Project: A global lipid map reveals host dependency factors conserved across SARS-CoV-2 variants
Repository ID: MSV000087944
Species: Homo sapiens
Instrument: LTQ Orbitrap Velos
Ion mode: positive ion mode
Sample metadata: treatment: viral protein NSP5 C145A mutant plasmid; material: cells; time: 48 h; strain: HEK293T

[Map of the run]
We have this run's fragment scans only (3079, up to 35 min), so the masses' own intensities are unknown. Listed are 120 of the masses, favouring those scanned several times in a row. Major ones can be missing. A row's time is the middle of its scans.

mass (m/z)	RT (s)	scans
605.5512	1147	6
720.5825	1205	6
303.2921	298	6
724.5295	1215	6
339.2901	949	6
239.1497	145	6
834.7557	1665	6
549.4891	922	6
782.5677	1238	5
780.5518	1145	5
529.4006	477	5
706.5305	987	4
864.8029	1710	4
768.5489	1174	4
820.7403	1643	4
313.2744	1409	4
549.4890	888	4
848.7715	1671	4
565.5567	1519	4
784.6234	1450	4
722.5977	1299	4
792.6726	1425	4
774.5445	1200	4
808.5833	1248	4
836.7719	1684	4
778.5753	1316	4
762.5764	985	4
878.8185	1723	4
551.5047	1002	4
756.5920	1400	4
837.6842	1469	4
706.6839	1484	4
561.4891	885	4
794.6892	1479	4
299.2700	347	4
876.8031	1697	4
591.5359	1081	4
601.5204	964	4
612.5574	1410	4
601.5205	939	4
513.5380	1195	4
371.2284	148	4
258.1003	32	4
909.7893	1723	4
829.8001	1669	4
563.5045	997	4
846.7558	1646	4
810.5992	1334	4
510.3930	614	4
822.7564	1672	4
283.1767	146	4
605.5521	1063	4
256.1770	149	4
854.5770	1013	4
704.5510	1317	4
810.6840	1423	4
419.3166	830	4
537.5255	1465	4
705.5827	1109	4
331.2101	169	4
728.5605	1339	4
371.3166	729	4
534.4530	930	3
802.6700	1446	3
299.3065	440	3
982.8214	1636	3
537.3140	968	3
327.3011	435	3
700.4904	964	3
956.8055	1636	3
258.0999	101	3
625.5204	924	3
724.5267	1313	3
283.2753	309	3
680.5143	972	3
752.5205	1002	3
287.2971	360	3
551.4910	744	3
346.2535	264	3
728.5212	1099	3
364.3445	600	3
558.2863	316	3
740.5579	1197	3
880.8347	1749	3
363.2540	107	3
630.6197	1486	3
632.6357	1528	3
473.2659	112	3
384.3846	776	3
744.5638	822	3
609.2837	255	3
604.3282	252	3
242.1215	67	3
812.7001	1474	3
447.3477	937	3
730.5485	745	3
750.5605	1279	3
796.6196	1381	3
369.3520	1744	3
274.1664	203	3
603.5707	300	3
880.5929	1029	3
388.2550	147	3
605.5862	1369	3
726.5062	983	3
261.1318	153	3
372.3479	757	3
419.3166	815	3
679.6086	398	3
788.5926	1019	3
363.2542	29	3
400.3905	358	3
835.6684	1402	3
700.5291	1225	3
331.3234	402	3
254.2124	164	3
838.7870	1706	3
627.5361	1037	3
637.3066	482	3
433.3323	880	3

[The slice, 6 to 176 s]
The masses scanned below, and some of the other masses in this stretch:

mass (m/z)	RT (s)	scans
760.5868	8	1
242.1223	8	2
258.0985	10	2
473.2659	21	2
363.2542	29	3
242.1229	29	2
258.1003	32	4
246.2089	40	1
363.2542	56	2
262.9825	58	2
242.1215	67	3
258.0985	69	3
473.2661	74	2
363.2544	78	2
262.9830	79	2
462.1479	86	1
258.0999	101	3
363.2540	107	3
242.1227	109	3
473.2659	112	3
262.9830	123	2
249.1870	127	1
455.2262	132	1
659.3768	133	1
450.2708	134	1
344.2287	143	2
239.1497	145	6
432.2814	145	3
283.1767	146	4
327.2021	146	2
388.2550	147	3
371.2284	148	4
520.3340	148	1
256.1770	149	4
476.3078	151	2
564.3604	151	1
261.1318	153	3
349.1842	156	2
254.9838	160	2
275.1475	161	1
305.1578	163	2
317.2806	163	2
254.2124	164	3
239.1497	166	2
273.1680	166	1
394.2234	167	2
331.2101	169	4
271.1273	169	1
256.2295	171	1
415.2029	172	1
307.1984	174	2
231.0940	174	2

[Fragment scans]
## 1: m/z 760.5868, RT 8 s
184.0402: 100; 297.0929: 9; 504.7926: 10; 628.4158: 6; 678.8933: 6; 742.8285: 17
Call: Ion formula C42H83NO8P+; adduct and structure open.
Annotated peaks:
- m/z 184.0402 C11H6NO2+

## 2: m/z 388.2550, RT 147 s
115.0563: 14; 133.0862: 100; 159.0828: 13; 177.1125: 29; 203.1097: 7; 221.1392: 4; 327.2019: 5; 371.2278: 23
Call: Likely Octaethylene glycol, OCCOCCOCCOCCOCCOCCOCCOCCO (C16H34O9, [M+NH4]+). Likely class: Organooxygen compounds.
Candidates for C16H34O9 [M+NH4]+, with the chance of each:
- Octaethylene glycol, OCCOCCOCCOCCOCCOCCOCCOCCO (90%)
- something else (10%)
Annotated peaks:
- m/z 371.2278 C16H35O9+
- m/z 327.2019 C14H31O8+
- m/z 177.1125 C8H17O4+
- m/z 133.0862 C6H13O3+

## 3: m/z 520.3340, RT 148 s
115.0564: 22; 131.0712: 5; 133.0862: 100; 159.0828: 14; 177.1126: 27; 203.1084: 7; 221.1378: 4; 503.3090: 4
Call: Likely undecaethylene glycol, OCCOCCOCCOCCOCCOCCOCCOCCOCCOCCOCCO (C22H46O12, [M+NH4]+). Likely class: Organooxygen compounds.
Candidates for C22H46O12 [M+NH4]+, with the chance of each:
- undecaethylene glycol, OCCOCCOCCOCCOCCOCCOCCOCCOCCOCCOCCO (80%)
- something else (20%)
Annotated peaks:
- m/z 503.3090 C22H47O12+
- m/z 177.1126 C8H17O4+
- m/z 133.0862 C6H13O3+
- m/z 131.0712 C6H11O3+

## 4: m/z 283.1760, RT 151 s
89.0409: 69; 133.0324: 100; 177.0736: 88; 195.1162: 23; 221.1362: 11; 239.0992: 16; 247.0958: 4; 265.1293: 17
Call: Best ion formula, uncertain: C12H27O7+. A better scan would help confirm this. Much of the strong signal is not assigned to this ion.

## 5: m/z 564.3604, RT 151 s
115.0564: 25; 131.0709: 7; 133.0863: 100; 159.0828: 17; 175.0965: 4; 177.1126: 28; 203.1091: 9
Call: Likely dodecaethylene glycol, OCCOCCOCCOCCOCCOCCOCCOCCOCCOCCOCCOCCO (C24H50O13, [M+NH4]+). Likely class: Organooxygen compounds.
Candidates for C24H50O13 [M+NH4]+, with the chance of each:
- dodecaethylene glycol, OCCOCCOCCOCCOCCOCCOCCOCCOCCOCCOCCOCCO (74%)
- something else (26%)
Annotated peaks:
- m/z 177.1126 C8H17O4+
- m/z 133.0863 C6H13O3+
- m/z 131.0709 C6H11O3+

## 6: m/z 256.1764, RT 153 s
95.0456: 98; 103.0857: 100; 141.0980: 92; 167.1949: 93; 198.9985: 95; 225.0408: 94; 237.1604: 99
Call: Best ion formula, uncertain: C10H26NO6+. This ion alone may not settle the call.

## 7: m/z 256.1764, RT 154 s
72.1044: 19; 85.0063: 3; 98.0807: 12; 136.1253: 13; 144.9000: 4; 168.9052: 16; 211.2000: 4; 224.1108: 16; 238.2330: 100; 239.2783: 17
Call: Best ion formula, uncertain: C10H26NO6+. This ion alone may not settle the call. Much of the strong signal is not assigned to this ion.

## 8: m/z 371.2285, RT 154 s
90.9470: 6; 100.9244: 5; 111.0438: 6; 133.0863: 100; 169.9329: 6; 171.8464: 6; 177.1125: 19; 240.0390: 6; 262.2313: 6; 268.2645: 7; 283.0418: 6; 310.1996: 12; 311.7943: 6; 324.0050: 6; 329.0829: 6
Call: Elutes with scan 2, and the two masses fit one molecule, C16H34O9, as [M+NH4]+ there and [M+H]+ here. That would make the ion C16H35O9+.
Annotated peaks:
- m/z 177.1125 C8H17O4+
- m/z 133.0863 C6H13O3+
- m/z 111.0438 C6H7O2+

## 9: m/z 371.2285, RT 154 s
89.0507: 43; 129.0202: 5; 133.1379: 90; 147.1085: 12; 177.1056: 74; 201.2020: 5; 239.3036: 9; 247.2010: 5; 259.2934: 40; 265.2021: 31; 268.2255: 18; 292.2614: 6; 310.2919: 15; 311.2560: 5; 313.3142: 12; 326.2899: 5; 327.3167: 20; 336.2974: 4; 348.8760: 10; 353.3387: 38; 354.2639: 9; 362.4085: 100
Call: Comes out with scan 2, and the two masses fit one molecule, C16H34O9, as [M+NH4]+ there and [M+H]+ here. The ion is then C16H35O9+.

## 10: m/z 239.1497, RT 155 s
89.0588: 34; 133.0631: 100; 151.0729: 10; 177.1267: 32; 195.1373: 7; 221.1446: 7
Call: Best ion formula, uncertain: C10H23O6+. A better scan would help confirm this. Much of the strong signal is not assigned to this ion.

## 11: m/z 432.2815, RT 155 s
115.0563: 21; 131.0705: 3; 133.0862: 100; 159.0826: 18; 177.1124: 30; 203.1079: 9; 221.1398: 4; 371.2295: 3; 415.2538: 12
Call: Likely Nonaethylene glycol, OCCOCCOCCOCCOCCOCCOCCOCCOCCO (C18H38O10, [M+NH4]+). Likely class: Organooxygen compounds.
Candidates for C18H38O10 [M+NH4]+, with the chance of each:
- Nonaethylene glycol, OCCOCCOCCOCCOCCOCCOCCOCCOCCO (88%)
- something else (12%)
Annotated peaks:
- m/z 415.2538 C18H39O10+
- m/z 203.1079 C13H15O2+
- m/z 177.1124 C8H17O4+
- m/z 133.0862 C6H13O3+

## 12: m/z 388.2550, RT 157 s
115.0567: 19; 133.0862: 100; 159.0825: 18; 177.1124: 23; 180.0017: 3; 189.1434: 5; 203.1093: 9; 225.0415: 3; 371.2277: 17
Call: Likely Octaethylene glycol, OCCOCCOCCOCCOCCOCCOCCOCCO (C16H34O9, [M+NH4]+). A better scan would help confirm this.
Candidates for C16H34O9 [M+NH4]+, with the chance of each:
- Octaethylene glycol, OCCOCCOCCOCCOCCOCCOCCOCCO (72%)
- something else (28%)
Annotated peaks:
- m/z 371.2277 C16H35O9+
- m/z 177.1124 C8H17O4+
- m/z 133.0862 C6H13O3+

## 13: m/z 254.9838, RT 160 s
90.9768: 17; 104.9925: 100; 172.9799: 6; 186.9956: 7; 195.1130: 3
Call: Probably not a sample metabolite as such: salt cluster ion, C5H7O6Na4+.

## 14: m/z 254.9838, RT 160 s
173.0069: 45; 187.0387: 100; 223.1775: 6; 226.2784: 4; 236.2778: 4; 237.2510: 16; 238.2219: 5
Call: Probably not a sample metabolite as such: salt cluster ion, C5H7O6Na4+. A better scan would help confirm this.

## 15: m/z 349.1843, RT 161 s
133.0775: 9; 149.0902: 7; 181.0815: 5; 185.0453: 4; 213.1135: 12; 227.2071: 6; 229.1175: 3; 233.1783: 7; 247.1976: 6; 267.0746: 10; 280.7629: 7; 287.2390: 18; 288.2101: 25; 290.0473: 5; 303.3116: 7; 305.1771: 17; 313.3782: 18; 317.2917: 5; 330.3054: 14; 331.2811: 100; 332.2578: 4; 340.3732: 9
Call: Best ion formula, uncertain: C14H30NaO8+. This ion alone may not settle the call. Much of the strong signal is not assigned to this ion.

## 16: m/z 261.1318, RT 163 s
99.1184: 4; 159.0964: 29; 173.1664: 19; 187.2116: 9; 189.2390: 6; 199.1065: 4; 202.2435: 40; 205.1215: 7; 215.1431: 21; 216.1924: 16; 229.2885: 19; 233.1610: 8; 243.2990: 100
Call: Best ion formula, uncertain: C10H22NaO6+. A better scan would help confirm this. Much of the strong signal is not assigned to this ion.

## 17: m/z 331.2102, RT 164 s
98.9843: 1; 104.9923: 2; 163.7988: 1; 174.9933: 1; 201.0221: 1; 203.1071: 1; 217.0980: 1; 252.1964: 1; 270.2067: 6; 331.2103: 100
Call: Best ion formula, uncertain: C15H32NaO6+. This ion alone may not settle the call.

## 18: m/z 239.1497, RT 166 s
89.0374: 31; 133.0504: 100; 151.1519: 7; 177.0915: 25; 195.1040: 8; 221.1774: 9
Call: Ion formula C10H23O6+; adduct and structure open. A better scan would help confirm this. Much of the strong signal is not assigned to this ion.

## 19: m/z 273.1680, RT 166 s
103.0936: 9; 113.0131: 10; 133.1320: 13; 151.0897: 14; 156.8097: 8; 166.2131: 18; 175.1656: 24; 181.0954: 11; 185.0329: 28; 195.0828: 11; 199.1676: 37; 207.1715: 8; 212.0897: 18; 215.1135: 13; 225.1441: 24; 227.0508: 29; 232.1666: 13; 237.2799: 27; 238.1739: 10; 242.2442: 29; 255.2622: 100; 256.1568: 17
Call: Neutral losses: C2H2O3 to 199.1676.

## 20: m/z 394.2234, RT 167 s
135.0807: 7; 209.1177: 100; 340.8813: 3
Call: Likely Bisphenol A bis(2,3-dihydroxypropyl) ether, CC(C)(c1ccc(OCC(O)CO)cc1)c1ccc(OCC(O)CO)cc1 (C21H28O6, [M+NH4]+). Likely class: Benzene and substituted derivatives. A better scan would help confirm this.
Candidates for C21H28O6 [M+NH4]+, with the chance of each:
- Bisphenol A bis(2,3-dihydroxypropyl) ether, CC(C)(c1ccc(OCC(O)CO)cc1)c1ccc(OCC(O)CO)cc1 (90%)
- something else (10%)
Annotated peaks:
- m/z 209.1177 C12H17O3+
- m/z 135.0807 C9H11O+

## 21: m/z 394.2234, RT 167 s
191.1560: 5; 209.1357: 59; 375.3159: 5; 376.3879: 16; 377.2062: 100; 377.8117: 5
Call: Ion formula C21H32NO6+; adduct and structure open. A better scan would help confirm this. Much of the strong signal is not assigned to this ion.

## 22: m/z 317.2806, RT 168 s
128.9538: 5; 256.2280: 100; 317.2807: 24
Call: Best ion formula, uncertain: C17H37N2O3+. A better scan would help confirm this.
Candidates for C17H36N2O3 [M+H]+, with the chance of each:
- O=C(CCCCCCCCCCCO)NCCCNCCO (in silico) (5%)
- CCCCCCCCCC(O)CC(=O)NCCCNCCO (in silico) (5%)
- something else (90%)
Annotated peaks:
- m/z 317.2807 C17H37N2O3+ (precursor)
- m/z 256.2280 C15H30NO2+

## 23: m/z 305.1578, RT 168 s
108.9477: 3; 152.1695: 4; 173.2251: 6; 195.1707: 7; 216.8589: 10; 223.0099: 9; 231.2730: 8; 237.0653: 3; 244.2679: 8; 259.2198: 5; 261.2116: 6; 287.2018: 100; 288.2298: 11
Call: Ion formula C12H26NaO7+; adduct and structure open. This ion alone may not settle the call. Much of the strong signal is not assigned to this ion.

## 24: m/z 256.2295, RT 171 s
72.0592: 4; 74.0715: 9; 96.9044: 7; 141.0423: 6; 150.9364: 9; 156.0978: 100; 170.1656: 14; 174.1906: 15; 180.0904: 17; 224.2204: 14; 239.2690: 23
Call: Not annotated.

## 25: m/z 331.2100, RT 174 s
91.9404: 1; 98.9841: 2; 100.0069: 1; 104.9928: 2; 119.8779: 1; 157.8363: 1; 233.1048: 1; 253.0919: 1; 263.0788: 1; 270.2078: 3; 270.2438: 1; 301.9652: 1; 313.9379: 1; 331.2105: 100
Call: Ion formula C15H32NaO6+; adduct and structure open. This ion alone may not settle the call.

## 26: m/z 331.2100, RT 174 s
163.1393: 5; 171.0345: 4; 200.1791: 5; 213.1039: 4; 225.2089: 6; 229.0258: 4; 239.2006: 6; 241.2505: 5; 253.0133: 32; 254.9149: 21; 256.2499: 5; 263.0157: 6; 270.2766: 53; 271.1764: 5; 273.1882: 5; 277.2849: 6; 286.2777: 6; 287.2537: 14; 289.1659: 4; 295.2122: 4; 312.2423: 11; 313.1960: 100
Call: Ion formula C15H32NaO6+; adduct and structure open. This ion alone may not settle the call. Much of the strong signal is not assigned to this ion.

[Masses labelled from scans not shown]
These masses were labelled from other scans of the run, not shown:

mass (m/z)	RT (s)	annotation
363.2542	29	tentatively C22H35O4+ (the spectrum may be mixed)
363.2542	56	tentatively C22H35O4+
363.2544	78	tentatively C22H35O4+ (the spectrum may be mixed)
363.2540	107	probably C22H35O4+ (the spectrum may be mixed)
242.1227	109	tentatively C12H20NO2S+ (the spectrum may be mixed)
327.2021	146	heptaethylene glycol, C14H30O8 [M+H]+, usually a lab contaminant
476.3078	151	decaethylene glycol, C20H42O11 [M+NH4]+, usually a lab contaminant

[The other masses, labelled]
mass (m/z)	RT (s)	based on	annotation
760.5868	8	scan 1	C42H83NO8P+
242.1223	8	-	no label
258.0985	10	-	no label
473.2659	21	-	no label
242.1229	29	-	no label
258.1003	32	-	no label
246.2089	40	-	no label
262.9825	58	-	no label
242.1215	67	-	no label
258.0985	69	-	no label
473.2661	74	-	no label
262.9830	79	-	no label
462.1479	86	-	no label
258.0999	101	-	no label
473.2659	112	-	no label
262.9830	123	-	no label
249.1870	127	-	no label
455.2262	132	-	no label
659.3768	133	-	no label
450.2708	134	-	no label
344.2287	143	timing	probably [M+NH4]+ of the molecule that gives 327.2021 (heptaethylene glycol), usually a lab contaminant
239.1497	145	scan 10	tentatively C10H23O6+ (the spectrum may be mixed)
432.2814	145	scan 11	likely Nonaethylene glycol, C18H38O10 [M+NH4]+, usually a lab contaminant
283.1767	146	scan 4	tentatively C12H27O7+ (the spectrum may be mixed)
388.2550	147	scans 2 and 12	likely Octaethylene glycol, C16H34O9 [M+NH4]+, usually a lab contaminant
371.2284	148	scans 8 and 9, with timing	probably [M+H]+ of the molecule that gives 388.2550 (likely Octaethylene glycol), usually a lab contaminant
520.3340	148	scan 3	likely undecaethylene glycol, C22H46O12 [M+NH4]+, usually a lab contaminant
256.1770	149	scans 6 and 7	tentatively C10H26NO6+
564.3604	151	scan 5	likely dodecaethylene glycol, C24H50O13 [M+NH4]+, usually a lab contaminant
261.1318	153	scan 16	tentatively C10H22NaO6+ (the spectrum may be mixed)
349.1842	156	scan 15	tentatively C14H30NaO8+ (the spectrum may be mixed)
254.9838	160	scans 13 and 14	probably a salt cluster ion
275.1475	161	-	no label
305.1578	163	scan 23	probably C12H26NaO7+ (the spectrum may be mixed)
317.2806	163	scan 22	tentatively C17H37N2O3+
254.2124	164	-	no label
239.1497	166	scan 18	probably C10H23O6+ (the spectrum may be mixed)
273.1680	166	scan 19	no label
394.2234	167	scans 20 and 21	likely Bisphenol A bis(2,3-dihydroxypropyl) ether, C21H28O6 [M+NH4]+, usually a lab contaminant
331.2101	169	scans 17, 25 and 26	tentatively C15H32NaO6+
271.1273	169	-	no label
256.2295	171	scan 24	no label
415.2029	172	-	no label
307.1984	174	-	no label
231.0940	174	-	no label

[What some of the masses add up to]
- At 146 s, 2 masses probably come from one molecule, heptaethylene glycol (C14H30O8), usually a lab contaminant: 327.2021 [M+H]+ and 344.2287 [M+NH4]+.
- At 147 s, 2 masses probably come from one molecule, likely Octaethylene glycol (C16H34O9), usually a lab contaminant: 388.2550 [M+NH4]+ and 371.2284 [M+H]+.